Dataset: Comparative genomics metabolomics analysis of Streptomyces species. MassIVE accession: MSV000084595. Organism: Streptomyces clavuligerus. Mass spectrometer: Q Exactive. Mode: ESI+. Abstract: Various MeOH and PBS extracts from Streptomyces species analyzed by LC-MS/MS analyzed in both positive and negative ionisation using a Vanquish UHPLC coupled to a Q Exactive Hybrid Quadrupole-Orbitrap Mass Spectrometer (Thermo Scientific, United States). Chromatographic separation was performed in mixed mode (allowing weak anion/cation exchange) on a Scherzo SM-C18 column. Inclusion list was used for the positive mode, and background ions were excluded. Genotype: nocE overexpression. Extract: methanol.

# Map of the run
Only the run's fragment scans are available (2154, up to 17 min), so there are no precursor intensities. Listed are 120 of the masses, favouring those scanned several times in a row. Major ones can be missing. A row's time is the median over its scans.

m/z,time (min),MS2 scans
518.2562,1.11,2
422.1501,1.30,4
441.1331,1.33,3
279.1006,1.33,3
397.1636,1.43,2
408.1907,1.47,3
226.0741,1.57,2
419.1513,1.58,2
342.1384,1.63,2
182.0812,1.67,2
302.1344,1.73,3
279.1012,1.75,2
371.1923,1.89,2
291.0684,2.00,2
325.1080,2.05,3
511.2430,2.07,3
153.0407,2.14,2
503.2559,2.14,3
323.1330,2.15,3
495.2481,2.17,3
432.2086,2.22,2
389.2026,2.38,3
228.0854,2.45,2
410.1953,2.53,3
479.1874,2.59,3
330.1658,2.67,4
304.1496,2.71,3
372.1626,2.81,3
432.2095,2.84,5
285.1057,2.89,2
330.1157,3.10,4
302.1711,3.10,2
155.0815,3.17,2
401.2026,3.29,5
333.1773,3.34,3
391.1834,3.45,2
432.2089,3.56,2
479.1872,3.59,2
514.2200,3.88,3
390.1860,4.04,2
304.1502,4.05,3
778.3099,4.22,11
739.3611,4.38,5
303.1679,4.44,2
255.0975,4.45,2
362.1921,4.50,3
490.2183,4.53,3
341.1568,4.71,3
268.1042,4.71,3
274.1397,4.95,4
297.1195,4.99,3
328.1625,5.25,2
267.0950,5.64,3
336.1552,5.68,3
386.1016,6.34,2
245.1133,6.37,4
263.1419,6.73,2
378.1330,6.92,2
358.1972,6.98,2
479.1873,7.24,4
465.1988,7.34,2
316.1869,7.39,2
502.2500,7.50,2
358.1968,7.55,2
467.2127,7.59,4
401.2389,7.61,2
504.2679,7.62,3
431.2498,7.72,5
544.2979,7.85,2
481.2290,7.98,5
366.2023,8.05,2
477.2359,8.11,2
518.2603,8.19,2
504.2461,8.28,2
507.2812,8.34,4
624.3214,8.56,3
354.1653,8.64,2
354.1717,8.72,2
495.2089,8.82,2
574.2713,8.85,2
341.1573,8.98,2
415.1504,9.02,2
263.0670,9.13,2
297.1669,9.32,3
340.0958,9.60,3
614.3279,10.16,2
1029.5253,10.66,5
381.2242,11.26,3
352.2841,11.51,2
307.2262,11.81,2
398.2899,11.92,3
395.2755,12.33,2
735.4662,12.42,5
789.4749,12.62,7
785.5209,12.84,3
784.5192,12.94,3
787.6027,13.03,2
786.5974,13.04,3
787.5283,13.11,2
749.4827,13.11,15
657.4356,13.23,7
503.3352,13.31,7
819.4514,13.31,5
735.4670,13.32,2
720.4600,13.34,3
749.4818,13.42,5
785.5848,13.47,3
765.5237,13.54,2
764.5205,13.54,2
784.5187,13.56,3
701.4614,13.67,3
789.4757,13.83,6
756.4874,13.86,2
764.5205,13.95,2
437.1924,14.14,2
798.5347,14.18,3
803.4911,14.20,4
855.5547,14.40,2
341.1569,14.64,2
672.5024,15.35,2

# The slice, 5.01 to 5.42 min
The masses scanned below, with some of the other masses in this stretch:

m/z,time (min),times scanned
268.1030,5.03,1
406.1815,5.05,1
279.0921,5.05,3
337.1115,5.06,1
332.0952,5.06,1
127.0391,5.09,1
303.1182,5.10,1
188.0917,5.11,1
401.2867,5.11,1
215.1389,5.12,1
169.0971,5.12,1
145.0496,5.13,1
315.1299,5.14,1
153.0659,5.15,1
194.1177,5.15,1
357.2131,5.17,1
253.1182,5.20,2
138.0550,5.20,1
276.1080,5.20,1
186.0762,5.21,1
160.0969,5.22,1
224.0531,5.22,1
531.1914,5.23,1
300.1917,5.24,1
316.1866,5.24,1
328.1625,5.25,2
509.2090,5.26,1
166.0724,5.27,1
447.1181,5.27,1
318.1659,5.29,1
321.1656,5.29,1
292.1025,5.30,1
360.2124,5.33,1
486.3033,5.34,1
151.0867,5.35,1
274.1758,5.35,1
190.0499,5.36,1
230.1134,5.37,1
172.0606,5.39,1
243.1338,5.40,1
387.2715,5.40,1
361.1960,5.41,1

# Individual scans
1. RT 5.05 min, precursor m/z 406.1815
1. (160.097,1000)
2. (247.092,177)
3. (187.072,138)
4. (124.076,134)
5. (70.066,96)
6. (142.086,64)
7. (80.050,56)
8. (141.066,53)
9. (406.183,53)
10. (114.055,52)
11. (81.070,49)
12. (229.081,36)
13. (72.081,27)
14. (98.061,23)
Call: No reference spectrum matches. Candidate ion formulas, none certain: C16H28N3O9+ 0.65. Under C16H28N3O9+: assigned ions: 247.092 C9H15N2O6+, 187.072 C7H11N2O4+, 160.097 C7H14NO3+, 142.086 C7H12NO2+, 141.066 C6H9N2O2+, 124.076 C7H10NO+, 114.055 C5H8NO2+, 81.070 C6H9+, 80.050 C5H6N+, 70.066 C4H8N+.

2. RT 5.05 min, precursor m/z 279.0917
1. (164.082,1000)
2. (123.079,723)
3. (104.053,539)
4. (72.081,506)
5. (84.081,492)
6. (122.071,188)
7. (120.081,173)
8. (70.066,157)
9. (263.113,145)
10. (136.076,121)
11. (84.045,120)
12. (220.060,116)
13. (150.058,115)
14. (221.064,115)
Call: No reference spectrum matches. Candidate ion formulas, none certain: C12H15N4O2S+ 0.11. Small ions: 136.076 C8H10NO+, 122.071 C6H8N3+, 120.081 C8H10N+, 84.081 C5H10N+, 84.045 C4H6NO+, 72.081 C4H10N+. Possible markers: 120.081 (phenylalanine immonium), 84.081 (lysine or pipecolate immonium).

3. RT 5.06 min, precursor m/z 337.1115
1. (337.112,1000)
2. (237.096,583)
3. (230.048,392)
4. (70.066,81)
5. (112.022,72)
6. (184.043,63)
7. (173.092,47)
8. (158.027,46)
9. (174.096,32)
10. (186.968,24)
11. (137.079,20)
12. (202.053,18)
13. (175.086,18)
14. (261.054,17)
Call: Ion C12H18N4NaO6+, likely [M+Na]+ of C12H18N4O6; structure open. This ion alone may not settle the call. (p = 0.74).
Peak assignments: m/z 70.066 C4H8N+ | m/z 173.092 C7H13N2O3+ | m/z 237.096 C8H14N4NaO3+ | m/z 337.112 C12H18N4NaO6+ precursor

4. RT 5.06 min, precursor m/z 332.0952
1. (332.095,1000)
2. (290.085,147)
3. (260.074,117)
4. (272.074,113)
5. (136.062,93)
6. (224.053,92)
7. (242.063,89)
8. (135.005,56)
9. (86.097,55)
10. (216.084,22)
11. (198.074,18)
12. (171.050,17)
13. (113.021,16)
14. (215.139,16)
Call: Ion C11H19NNaO9+, likely [M+Na]+ of C11H19NO9; structure open. (p = 0.98).
Peak assignments: m/z 86.097 C5H12N+ | m/z 113.021 C3H6NaO3+ | m/z 135.005 C5H4NaO3+ | m/z 171.050 C4H11O7+ | m/z 198.074 C7H13NNaO4+ | m/z 216.084 C7H15NNaO5+ | m/z 224.053 C8H11NNaO5+ | m/z 242.063 C8H13NNaO6+ | m/z 260.074 C8H15NNaO7+ | m/z 272.074 C9H15NNaO7+ | m/z 290.085 C9H17NNaO8+ | m/z 332.095 C11H19NNaO9+ precursor
Ranked candidates for C11H19NO9 [M+Na]+: CC(=O)NC(C(=O)O)C(OC(C)C(=O)O)C(O)C(O)CO (in silico), p=0.05 | CC(=O)NC(CO)C(OC(C)C(=O)O)C(O)C(O)C(=O)O (in silico), p=0.04 | CC(OC(CC(=O)NC(=O)CO)C(O)C(O)CO)C(=O)O, p=0.04 | not listed, p=0.87

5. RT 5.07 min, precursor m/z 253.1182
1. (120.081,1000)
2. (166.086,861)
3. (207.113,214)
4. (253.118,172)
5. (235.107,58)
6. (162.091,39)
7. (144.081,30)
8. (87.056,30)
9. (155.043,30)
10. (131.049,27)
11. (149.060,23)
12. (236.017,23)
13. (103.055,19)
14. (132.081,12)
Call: Tentative: Ser-phe (C12H16N2O4, [M+H]+), NC(CO)C(=O)NC(Cc1ccccc1)C(=O)O, or a close isomer. (Organic acids and derivatives > Carboxylic acids and derivatives).
Peak assignments: m/z 87.056 C3H7N2O+ | m/z 120.081 C8H10N+ | m/z 131.049 C9H7O+ | m/z 144.081 C10H10N+ | m/z 149.060 C9H9O2+ | m/z 162.091 C10H12NO+ | m/z 166.086 C9H12NO2+ | m/z 207.113 C11H15N2O2+ | m/z 253.118 C12H17N2O4+ precursor

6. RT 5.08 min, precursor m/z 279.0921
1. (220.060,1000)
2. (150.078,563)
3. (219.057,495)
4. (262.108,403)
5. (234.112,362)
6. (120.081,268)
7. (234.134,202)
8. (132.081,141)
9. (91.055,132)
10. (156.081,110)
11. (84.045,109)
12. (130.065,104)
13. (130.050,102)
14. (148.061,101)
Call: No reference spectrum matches. Formula: undetermined. Small ions: 148.061 C5H10NO4+, 132.081 C9H10N+, 130.065 C9H8N+, 120.081 C8H10N+, 84.045 C4H6NO+. Possible markers: 120.081 (phenylalanine immonium).

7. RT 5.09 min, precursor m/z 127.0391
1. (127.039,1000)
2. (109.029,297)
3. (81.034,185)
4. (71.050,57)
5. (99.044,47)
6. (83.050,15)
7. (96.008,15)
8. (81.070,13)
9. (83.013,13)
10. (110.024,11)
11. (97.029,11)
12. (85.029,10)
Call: The ion is C6H7O3+. (p = 1.00).
Peak assignments: m/z 71.050 C4H7O+ | m/z 81.034 C5H5O+ | m/z 83.013 C4H3O2+ | m/z 83.050 C5H7O+ | m/z 99.044 C5H7O2+ | m/z 109.029 C6H5O2+ | m/z 127.039 C6H7O3+ precursor

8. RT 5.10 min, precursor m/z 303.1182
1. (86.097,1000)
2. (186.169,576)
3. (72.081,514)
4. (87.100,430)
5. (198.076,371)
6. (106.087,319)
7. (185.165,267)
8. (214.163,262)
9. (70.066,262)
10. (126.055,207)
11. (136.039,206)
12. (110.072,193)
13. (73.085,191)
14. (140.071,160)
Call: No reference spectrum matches. Formula: undetermined. Small ions: 140.071 C7H10NO2+, 126.055 C6H8NO2+, 110.072 C5H8N3+, 106.087 C4H12NO2+, 86.097 C5H12N+, 72.081 C4H10N+, 70.066 C4H8N+. Possible markers: 110.072 (histidine immonium), 86.097 (leucine or isoleucine immonium), 70.066 (proline immonium).

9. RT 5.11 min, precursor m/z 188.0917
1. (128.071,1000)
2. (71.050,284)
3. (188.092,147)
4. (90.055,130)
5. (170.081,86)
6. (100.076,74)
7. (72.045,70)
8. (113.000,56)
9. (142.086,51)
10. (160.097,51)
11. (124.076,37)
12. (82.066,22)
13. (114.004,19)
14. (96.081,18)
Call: Ion C8H14NO4+, likely [M+H]+ of C8H13NO4; structure open. (p = 0.75).
Peak assignments: m/z 71.050 C4H7O+ | m/z 72.045 C3H6NO+ | m/z 90.055 C3H8NO2+ | m/z 100.076 C5H10NO+ | m/z 128.071 C6H10NO2+ | m/z 142.086 C7H12NO2+ | m/z 160.097 C7H14NO3+ | m/z 170.081 C8H12NO3+ | m/z 188.092 C8H14NO4+ precursor

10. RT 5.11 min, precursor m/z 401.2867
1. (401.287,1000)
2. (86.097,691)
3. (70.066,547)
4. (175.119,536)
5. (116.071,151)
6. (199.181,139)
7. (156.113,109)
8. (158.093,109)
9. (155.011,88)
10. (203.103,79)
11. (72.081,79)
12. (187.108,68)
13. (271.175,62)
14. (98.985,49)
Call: Ion C18H37N6O4+, likely [M+H]+ of C18H36N6O4; structure open. (p = 0.95). Likely class: Polypeptides.
Peak assignments: m/z 70.066 C4H8N+ | m/z 72.081 C4H10N+ | m/z 86.097 C5H12N+ | m/z 116.071 C5H10NO2+ | m/z 156.113 C7H14N3O+ | m/z 158.093 C6H12N3O2+ | m/z 175.119 C6H15N4O2+ | m/z 187.108 C8H15N2O3+ | m/z 199.181 C11H23N2O+ | m/z 203.103 C8H15N2O4+ | m/z 401.287 C18H37N6O4+ precursor
Ranked candidates for C18H36N6O4 [M+H]+: leucylleucylarginine, CC(C)CC(N)C(=O)NC(CC(C)C)C(=O)NC(CCCN=C(N)N)C(=O)O, p=0.13 | leucylisoleucylarginine, CCC(C)C(NC(=O)C(N)CC(C)C)C(=O)NC(CCCN=C(N)N)C(=O)O, p=0.05 | not listed, p=0.82

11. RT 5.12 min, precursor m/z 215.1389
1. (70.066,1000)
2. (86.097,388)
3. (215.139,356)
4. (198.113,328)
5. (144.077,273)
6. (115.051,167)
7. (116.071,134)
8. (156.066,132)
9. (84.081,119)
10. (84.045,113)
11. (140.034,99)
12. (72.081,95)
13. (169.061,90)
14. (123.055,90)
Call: Ion C10H19N2O3+, likely [M+H]+ of C10H18N2O3; structure open. (p = 0.92). Likely class: Carboxylic acids and derivatives.
Peak assignments: m/z 70.066 C4H8N+ | m/z 72.081 C4H10N+ | m/z 84.045 C4H6NO+ | m/z 84.081 C5H10N+ | m/z 86.097 C5H12N+ | m/z 115.051 C4H7N2O2+ | m/z 116.071 C5H10NO2+ | m/z 156.066 C7H10NO3+ | m/z 198.113 C10H16NO3+ | m/z 215.139 C10H19N2O3+ precursor
Ranked candidates for C10H18N2O3 [M+H]+: H-Pro-Val-OH, CC(C)C(NC(=O)C1CCCN1)C(=O)O, p=0.22 | not listed, p=0.78

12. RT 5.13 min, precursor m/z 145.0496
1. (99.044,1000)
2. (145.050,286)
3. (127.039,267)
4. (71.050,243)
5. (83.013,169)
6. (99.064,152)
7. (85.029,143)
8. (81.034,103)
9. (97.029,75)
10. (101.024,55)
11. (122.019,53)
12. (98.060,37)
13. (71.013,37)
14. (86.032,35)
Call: The ion is C6H9O4+. (p = 1.00).
Peak assignments: m/z 71.050 C4H7O+ | m/z 81.034 C5H5O+ | m/z 83.013 C4H3O2+ | m/z 85.029 C4H5O2+ | m/z 97.029 C5H5O2+ | m/z 99.044 C5H7O2+ | m/z 101.024 C4H5O3+ | m/z 127.039 C6H7O3+ | m/z 145.050 C6H9O4+ precursor

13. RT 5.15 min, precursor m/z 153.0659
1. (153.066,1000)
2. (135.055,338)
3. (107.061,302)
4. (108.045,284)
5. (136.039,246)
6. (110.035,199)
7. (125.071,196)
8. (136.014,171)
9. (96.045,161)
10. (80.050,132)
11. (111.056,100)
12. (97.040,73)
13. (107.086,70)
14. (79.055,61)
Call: The ion is C7H9N2O2+. (p = 0.99).
Peak assignments: m/z 79.055 C6H7+ | m/z 80.050 C5H6N+ | m/z 96.045 C5H6NO+ | m/z 97.040 C4H5N2O+ | m/z 107.061 C6H7N2+ | m/z 108.045 C6H6NO+ | m/z 111.056 C5H7N2O+ | m/z 125.071 C6H9N2O+ | m/z 135.055 C7H7N2O+ | m/z 136.039 C7H6NO2+ | m/z 153.066 C7H9N2O2+ precursor

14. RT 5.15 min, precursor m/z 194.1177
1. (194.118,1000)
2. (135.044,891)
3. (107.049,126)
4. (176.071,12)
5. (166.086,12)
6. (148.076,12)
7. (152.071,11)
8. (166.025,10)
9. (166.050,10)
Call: The ion is C11H16NO2+. (p = 1.00).
Peak assignments: m/z 107.049 C7H7O+ | m/z 135.044 C8H7O2+ | m/z 194.118 C11H16NO2+ precursor

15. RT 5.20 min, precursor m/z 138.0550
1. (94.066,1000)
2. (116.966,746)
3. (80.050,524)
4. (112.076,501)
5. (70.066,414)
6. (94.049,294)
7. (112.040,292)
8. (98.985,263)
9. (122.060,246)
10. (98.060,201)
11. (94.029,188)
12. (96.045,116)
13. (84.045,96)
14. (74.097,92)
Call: The ion is C7H8NO2+. (p = 0.94).
Peak assignments: m/z 80.050 C5H6N+ | m/z 84.045 C4H6NO+ | m/z 94.029 C5H4NO+ | m/z 94.066 C6H8N+ | m/z 96.045 C5H6NO+ | m/z 112.040 C5H6NO2+

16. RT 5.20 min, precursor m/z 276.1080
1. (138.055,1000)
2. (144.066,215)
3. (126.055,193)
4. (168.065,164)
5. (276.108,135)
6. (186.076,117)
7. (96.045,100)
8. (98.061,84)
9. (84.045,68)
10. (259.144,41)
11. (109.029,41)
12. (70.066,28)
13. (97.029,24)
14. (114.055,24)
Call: The ion is C11H18NO7+. (p = 1.00). Likely class: Organooxygen compounds.
Peak assignments: m/z 84.045 C4H6NO+ | m/z 96.045 C5H6NO+ | m/z 98.061 C5H8NO+ | m/z 109.029 C6H5O2+ | m/z 126.055 C6H8NO2+ | m/z 138.055 C7H8NO2+ | m/z 144.066 C6H10NO3+ | m/z 168.065 C8H10NO3+ | m/z 186.076 C8H12NO4+ | m/z 276.108 C11H18NO7+ precursor

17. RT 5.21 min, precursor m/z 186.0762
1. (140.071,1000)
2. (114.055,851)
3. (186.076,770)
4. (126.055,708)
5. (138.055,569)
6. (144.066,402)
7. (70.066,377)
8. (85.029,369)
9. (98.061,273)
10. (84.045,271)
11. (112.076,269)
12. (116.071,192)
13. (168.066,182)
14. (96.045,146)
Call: The ion is C8H12NO4+. (p = 1.00).
Peak assignments: m/z 70.066 C4H8N+ | m/z 84.045 C4H6NO+ | m/z 85.029 C4H5O2+ | m/z 96.045 C5H6NO+ | m/z 98.061 C5H8NO+ | m/z 112.076 C6H10NO+ | m/z 114.055 C5H8NO2+ | m/z 116.071 C5H10NO2+ | m/z 126.055 C6H8NO2+ | m/z 138.055 C7H8NO2+ | m/z 140.071 C7H10NO2+ | m/z 144.066 C6H10NO3+ | m/z 168.066 C8H10NO3+ | m/z 186.076 C8H12NO4+ precursor

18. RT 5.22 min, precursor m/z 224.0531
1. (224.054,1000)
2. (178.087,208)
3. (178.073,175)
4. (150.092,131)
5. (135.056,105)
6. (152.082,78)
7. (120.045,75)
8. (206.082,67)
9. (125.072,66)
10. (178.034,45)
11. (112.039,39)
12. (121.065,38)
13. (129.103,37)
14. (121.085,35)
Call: The ion is C8H11NNaO5+. This ion alone may not settle the call.

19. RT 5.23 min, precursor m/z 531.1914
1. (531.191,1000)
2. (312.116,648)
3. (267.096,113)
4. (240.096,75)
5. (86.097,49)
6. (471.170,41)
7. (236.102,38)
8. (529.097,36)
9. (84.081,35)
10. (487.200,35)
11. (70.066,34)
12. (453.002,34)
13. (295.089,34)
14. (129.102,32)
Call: Ion C19H32N4NaO12+, likely [M+Na]+ of C19H32N4O12; structure open. (p = 0.90). Likely class: Carboxylic acids and derivatives. This ion alone may not settle the call.
Peak assignments: m/z 70.066 C4H8N+ | m/z 84.081 C5H10N+ | m/z 86.097 C5H12N+ | m/z 129.102 C6H13N2O+ | m/z 236.102 C9H15N3NaO3+ | m/z 240.096 C8H15N3NaO4+ | m/z 267.096 C10H16N2NaO5+ | m/z 295.089 C8H15N4O8+ | m/z 312.116 C11H19N3NaO6+ | m/z 471.170 C17H28N4NaO10+ | m/z 531.191 C19H32N4NaO12+ precursor

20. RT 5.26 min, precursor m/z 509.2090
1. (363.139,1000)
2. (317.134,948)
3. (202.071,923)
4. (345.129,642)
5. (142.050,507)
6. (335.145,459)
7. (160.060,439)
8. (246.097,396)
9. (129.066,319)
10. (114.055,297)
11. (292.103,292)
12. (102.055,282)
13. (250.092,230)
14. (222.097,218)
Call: Comes out with scan 19, and together they fit one molecule, C19H32N4O12, as [M+Na]+ there and [M+H]+ here. That would make the ion C19H33N4O12+.
Peak assignments: m/z 102.055 C4H8NO2+ | m/z 114.055 C5H8NO2+ | m/z 129.066 C5H9N2O2+ | m/z 142.050 C6H8NO3+ | m/z 160.060 C6H10NO4+ | m/z 202.071 C8H12NO5+ | m/z 222.097 C8H16NO6+ | m/z 246.097 C10H16NO6+ | m/z 250.092 C9H16NO7+ | m/z 292.103 C11H18NO8+ | m/z 317.134 C13H21N2O7+ | m/z 335.145 C13H23N2O8+ | m/z 345.129 C14H21N2O8+

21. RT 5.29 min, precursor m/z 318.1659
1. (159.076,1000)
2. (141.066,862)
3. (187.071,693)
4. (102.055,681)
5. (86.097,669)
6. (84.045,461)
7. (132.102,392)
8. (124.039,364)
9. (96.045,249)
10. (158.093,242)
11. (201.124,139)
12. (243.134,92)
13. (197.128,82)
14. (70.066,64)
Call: Ion C13H24N3O6+, likely [M+H]+ of C13H23N3O6; structure open. (p = 0.97).
Peak assignments: m/z 70.066 C4H8N+ | m/z 84.045 C4H6NO+ | m/z 86.097 C5H12N+ | m/z 96.045 C5H6NO+ | m/z 102.055 C4H8NO2+ | m/z 124.039 C6H6NO2+ | m/z 132.102 C6H14NO2+ | m/z 141.066 C6H9N2O2+ | m/z 158.093 C6H12N3O2+ | m/z 159.076 C6H11N2O3+ | m/z 187.071 C7H11N2O4+ | m/z 197.128 C10H17N2O2+ | m/z 201.124 C9H17N2O3+ | m/z 243.134 C11H19N2O4+
Ranked candidates for C13H23N3O6 [M+H]+: Glu-Gly-Ile, CCC(C)C(NC(=O)CNC(=O)C(N)CCC(=O)O)C(=O)O, p=0.09 | Glu-Gly-Leu, CC(C)CC(NC(=O)CNC(=O)C(N)CCC(=O)O)C(=O)O, p=0.04 | Gly-Glu-Ile, CCC(C)C(NC(=O)C(CCC(=O)O)NC(=O)CN)C(=O)O, p=0.04 | Gly-Glu-Leu, CC(C)CC(NC(=O)C(CCC(=O)O)NC(=O)CN)C(=O)O, p=0.03 | not listed, p=0.80

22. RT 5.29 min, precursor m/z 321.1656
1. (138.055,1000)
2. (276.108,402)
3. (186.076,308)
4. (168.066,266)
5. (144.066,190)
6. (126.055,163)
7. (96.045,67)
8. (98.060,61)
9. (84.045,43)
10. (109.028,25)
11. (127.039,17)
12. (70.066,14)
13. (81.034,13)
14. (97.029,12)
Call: The ion is C13H25N2O7+. (p = 1.00). Likely class: Organooxygen compounds.
Peak assignments: m/z 84.045 C4H6NO+ | m/z 96.045 C5H6NO+ | m/z 98.060 C5H8NO+ | m/z 126.055 C6H8NO2+ | m/z 138.055 C7H8NO2+ | m/z 144.066 C6H10NO3+ | m/z 168.066 C8H10NO3+ | m/z 186.076 C8H12NO4+ | m/z 276.108 C11H18NO7+

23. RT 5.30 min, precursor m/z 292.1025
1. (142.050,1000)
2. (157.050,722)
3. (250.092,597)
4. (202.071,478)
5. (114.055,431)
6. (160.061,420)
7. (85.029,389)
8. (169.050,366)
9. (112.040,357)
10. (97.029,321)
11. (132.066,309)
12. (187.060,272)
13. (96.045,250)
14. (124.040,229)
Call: The ion is C11H18NO8+. (p = 1.00).
Peak assignments: m/z 85.029 C4H5O2+ | m/z 96.045 C5H6NO+ | m/z 97.029 C5H5O2+ | m/z 112.040 C5H6NO2+ | m/z 114.055 C5H8NO2+ | m/z 124.040 C6H6NO2+ | m/z 132.066 C5H10NO3+ | m/z 142.050 C6H8NO3+ | m/z 157.050 C7H9O4+ | m/z 160.061 C6H10NO4+ | m/z 169.050 C8H9O4+ | m/z 187.060 C8H11O5+ | m/z 202.071 C8H12NO5+ | m/z 250.092 C9H16NO7+

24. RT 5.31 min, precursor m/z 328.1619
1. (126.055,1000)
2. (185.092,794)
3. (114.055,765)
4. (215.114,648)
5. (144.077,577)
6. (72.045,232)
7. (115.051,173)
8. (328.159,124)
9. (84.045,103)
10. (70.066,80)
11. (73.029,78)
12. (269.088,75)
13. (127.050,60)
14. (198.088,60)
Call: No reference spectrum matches. Candidate ion formulas, none certain: C13H22N5O5+ 0.17. Small ions: 144.077 C5H10N3O2+, 127.050 C5H7N2O2+, 126.055 C6H8NO2+, 115.051 C4H7N2O2+, 114.055 C5H8NO2+, 84.045 C4H6NO+, 73.029 C3H5O2+, 72.045 C3H6NO+, 70.066 C4H8N+.

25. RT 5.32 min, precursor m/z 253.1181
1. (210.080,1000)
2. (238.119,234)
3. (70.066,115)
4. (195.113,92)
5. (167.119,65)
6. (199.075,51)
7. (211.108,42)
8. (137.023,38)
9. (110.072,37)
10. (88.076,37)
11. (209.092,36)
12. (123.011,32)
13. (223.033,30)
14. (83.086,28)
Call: The ion is C12H17N2O4+. A better scan would help confirm this. Much of the strong signal is not assigned to this ion.

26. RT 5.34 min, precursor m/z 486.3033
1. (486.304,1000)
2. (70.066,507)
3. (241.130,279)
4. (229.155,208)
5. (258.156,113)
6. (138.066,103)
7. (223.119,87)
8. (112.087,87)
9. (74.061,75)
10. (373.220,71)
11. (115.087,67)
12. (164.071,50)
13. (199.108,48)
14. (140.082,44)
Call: Ion C21H40N7O6+, likely [M+H]+ of C21H39N7O6; structure open. (p = 0.99). Likely class: Polypeptides.
Peak assignments: m/z 70.066 C4H8N+ | m/z 74.061 C3H8NO+ | m/z 112.087 C5H10N3+ | m/z 115.087 C5H11N2O+ | m/z 138.066 C6H8N3O+ | m/z 140.082 C6H10N3O+ | m/z 164.071 C9H10NO2+ | m/z 199.108 C9H15N2O3+ | m/z 223.119 C10H15N4O2+ | m/z 229.155 C11H21N2O3+ | m/z 241.130 C10H17N4O3+ | m/z 258.156 C10H20N5O3+ | m/z 373.220 C15H29N6O5+ | m/z 486.304 C21H40N7O6+ precursor

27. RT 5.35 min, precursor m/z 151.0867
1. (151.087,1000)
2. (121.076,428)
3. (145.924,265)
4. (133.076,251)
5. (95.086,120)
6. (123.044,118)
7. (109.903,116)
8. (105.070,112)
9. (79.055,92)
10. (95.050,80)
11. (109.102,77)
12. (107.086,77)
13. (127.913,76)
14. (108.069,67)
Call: The ion is C8H11N2O+. (p = 0.99).
Peak assignments: m/z 79.055 C6H7+ | m/z 95.050 C6H7O+ | m/z 95.086 C7H11+ | m/z 108.069 C6H8N2+• | m/z 121.076 C7H9N2+ | m/z 133.076 C8H9N2+ | m/z 151.087 C8H11N2O+ precursor

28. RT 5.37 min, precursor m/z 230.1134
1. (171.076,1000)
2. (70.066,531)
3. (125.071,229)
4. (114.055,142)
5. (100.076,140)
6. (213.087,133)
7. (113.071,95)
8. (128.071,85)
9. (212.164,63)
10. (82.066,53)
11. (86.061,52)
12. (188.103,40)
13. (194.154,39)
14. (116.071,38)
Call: The ion is C9H16N3O4+. (p = 1.00). Likely class: Carboxylic acids and derivatives.
Peak assignments: m/z 70.066 C4H8N+ | m/z 82.066 C5H8N+ | m/z 86.061 C4H8NO+ | m/z 100.076 C5H10NO+ | m/z 113.071 C5H9N2O+ | m/z 114.055 C5H8NO2+ | m/z 125.071 C6H9N2O+ | m/z 128.071 C6H10NO2+ | m/z 171.076 C7H11N2O3+ | m/z 213.087 C9H13N2O4+

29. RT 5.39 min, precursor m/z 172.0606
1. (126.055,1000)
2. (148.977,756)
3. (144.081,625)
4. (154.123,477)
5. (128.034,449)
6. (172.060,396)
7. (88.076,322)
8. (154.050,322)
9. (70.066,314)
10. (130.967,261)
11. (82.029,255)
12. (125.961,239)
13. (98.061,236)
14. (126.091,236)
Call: The ion is C7H10NO4+. (p = 0.99).
Peak assignments: m/z 70.066 C4H8N+ | m/z 82.029 C4H4NO+ | m/z 88.076 C4H10NO+ | m/z 98.061 C5H8NO+ | m/z 126.055 C6H8NO2+ | m/z 128.034 C5H6NO3+ | m/z 154.050 C7H8NO3+ | m/z 172.060 C7H10NO4+ precursor
Ranked candidates for C7H9NO4 [M+H]+: 2-(ethynylamino)pentanedioic acid, C#CNC(CCC(=O)O)C(=O)O, p=0.13 | not listed, p=0.87

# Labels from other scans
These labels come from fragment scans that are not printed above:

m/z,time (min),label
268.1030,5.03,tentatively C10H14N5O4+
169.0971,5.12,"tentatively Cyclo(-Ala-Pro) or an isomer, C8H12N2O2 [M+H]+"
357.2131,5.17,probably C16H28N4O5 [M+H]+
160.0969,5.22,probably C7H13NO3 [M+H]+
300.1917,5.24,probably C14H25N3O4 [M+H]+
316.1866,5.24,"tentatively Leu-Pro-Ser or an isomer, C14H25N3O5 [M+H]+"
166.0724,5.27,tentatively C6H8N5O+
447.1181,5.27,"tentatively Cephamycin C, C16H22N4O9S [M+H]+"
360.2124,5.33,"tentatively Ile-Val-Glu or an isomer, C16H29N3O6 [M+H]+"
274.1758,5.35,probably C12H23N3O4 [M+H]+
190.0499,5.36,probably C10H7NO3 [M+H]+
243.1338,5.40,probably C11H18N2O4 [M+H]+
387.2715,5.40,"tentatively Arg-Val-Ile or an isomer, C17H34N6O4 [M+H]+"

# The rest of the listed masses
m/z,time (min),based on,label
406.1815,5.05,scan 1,no label
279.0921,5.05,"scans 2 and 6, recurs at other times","no label (perhaps background, or a peak's tail)"
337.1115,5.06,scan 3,probably C12H18N4O6 [M+Na]+
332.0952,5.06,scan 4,probably C11H19NO9 [M+Na]+
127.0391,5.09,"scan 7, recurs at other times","C6H7O3+ (perhaps background, or a peak's tail)"
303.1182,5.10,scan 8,no label
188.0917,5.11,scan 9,probably C8H13NO4 [M+H]+
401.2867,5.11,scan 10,probably C18H36N6O4 [M+H]+
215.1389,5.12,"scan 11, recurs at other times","probably C10H18N2O3 [M+H]+ (perhaps background, or a peak's tail)"
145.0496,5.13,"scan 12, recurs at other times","C6H9O4+ (perhaps background, or a peak's tail)"
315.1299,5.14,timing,probably [M+H]+ of the molecule that gives 337.1115 (C12H18N4O6)
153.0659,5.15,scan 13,C7H9N2O2+
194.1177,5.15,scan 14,C11H16NO2+
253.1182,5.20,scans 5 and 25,"tentatively Ser-phe or an isomer, C12H16N2O4 [M+H]+"
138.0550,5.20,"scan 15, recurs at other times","C7H8NO2+ (perhaps background, or a peak's tail)"
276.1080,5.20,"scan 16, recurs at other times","C11H18NO7+ (perhaps background, or a peak's tail)"
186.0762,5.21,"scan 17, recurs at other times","C8H12NO4+ (perhaps background, or a peak's tail)"
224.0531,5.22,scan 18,probably C8H11NNaO5+
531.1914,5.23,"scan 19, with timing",probably [M+Na]+ of the molecule that gives 509.2090 (C19H32N4O12)
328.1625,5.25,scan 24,no label
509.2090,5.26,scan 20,probably C19H32N4O12 [M+H]+
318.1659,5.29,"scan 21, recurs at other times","probably C13H23N3O6 [M+H]+ (perhaps background, or a peak's tail)"
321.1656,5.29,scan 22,C13H25N2O7+
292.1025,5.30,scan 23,C11H18NO8+
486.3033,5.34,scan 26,probably C21H39N7O6 [M+H]+
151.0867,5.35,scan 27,C8H11N2O+
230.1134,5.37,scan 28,C9H16N3O4+
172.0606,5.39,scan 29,C7H10NO4+
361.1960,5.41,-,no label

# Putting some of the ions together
- At 5.06 min, 2 masses probably come from one molecule, C12H18N4O6: 337.1115 [M+Na]+ and 315.1299 [M+H]+.
- At 5.26 min, 2 masses probably come from one molecule, C19H32N4O12: 509.2090 [M+H]+ and 531.1914 [M+Na]+.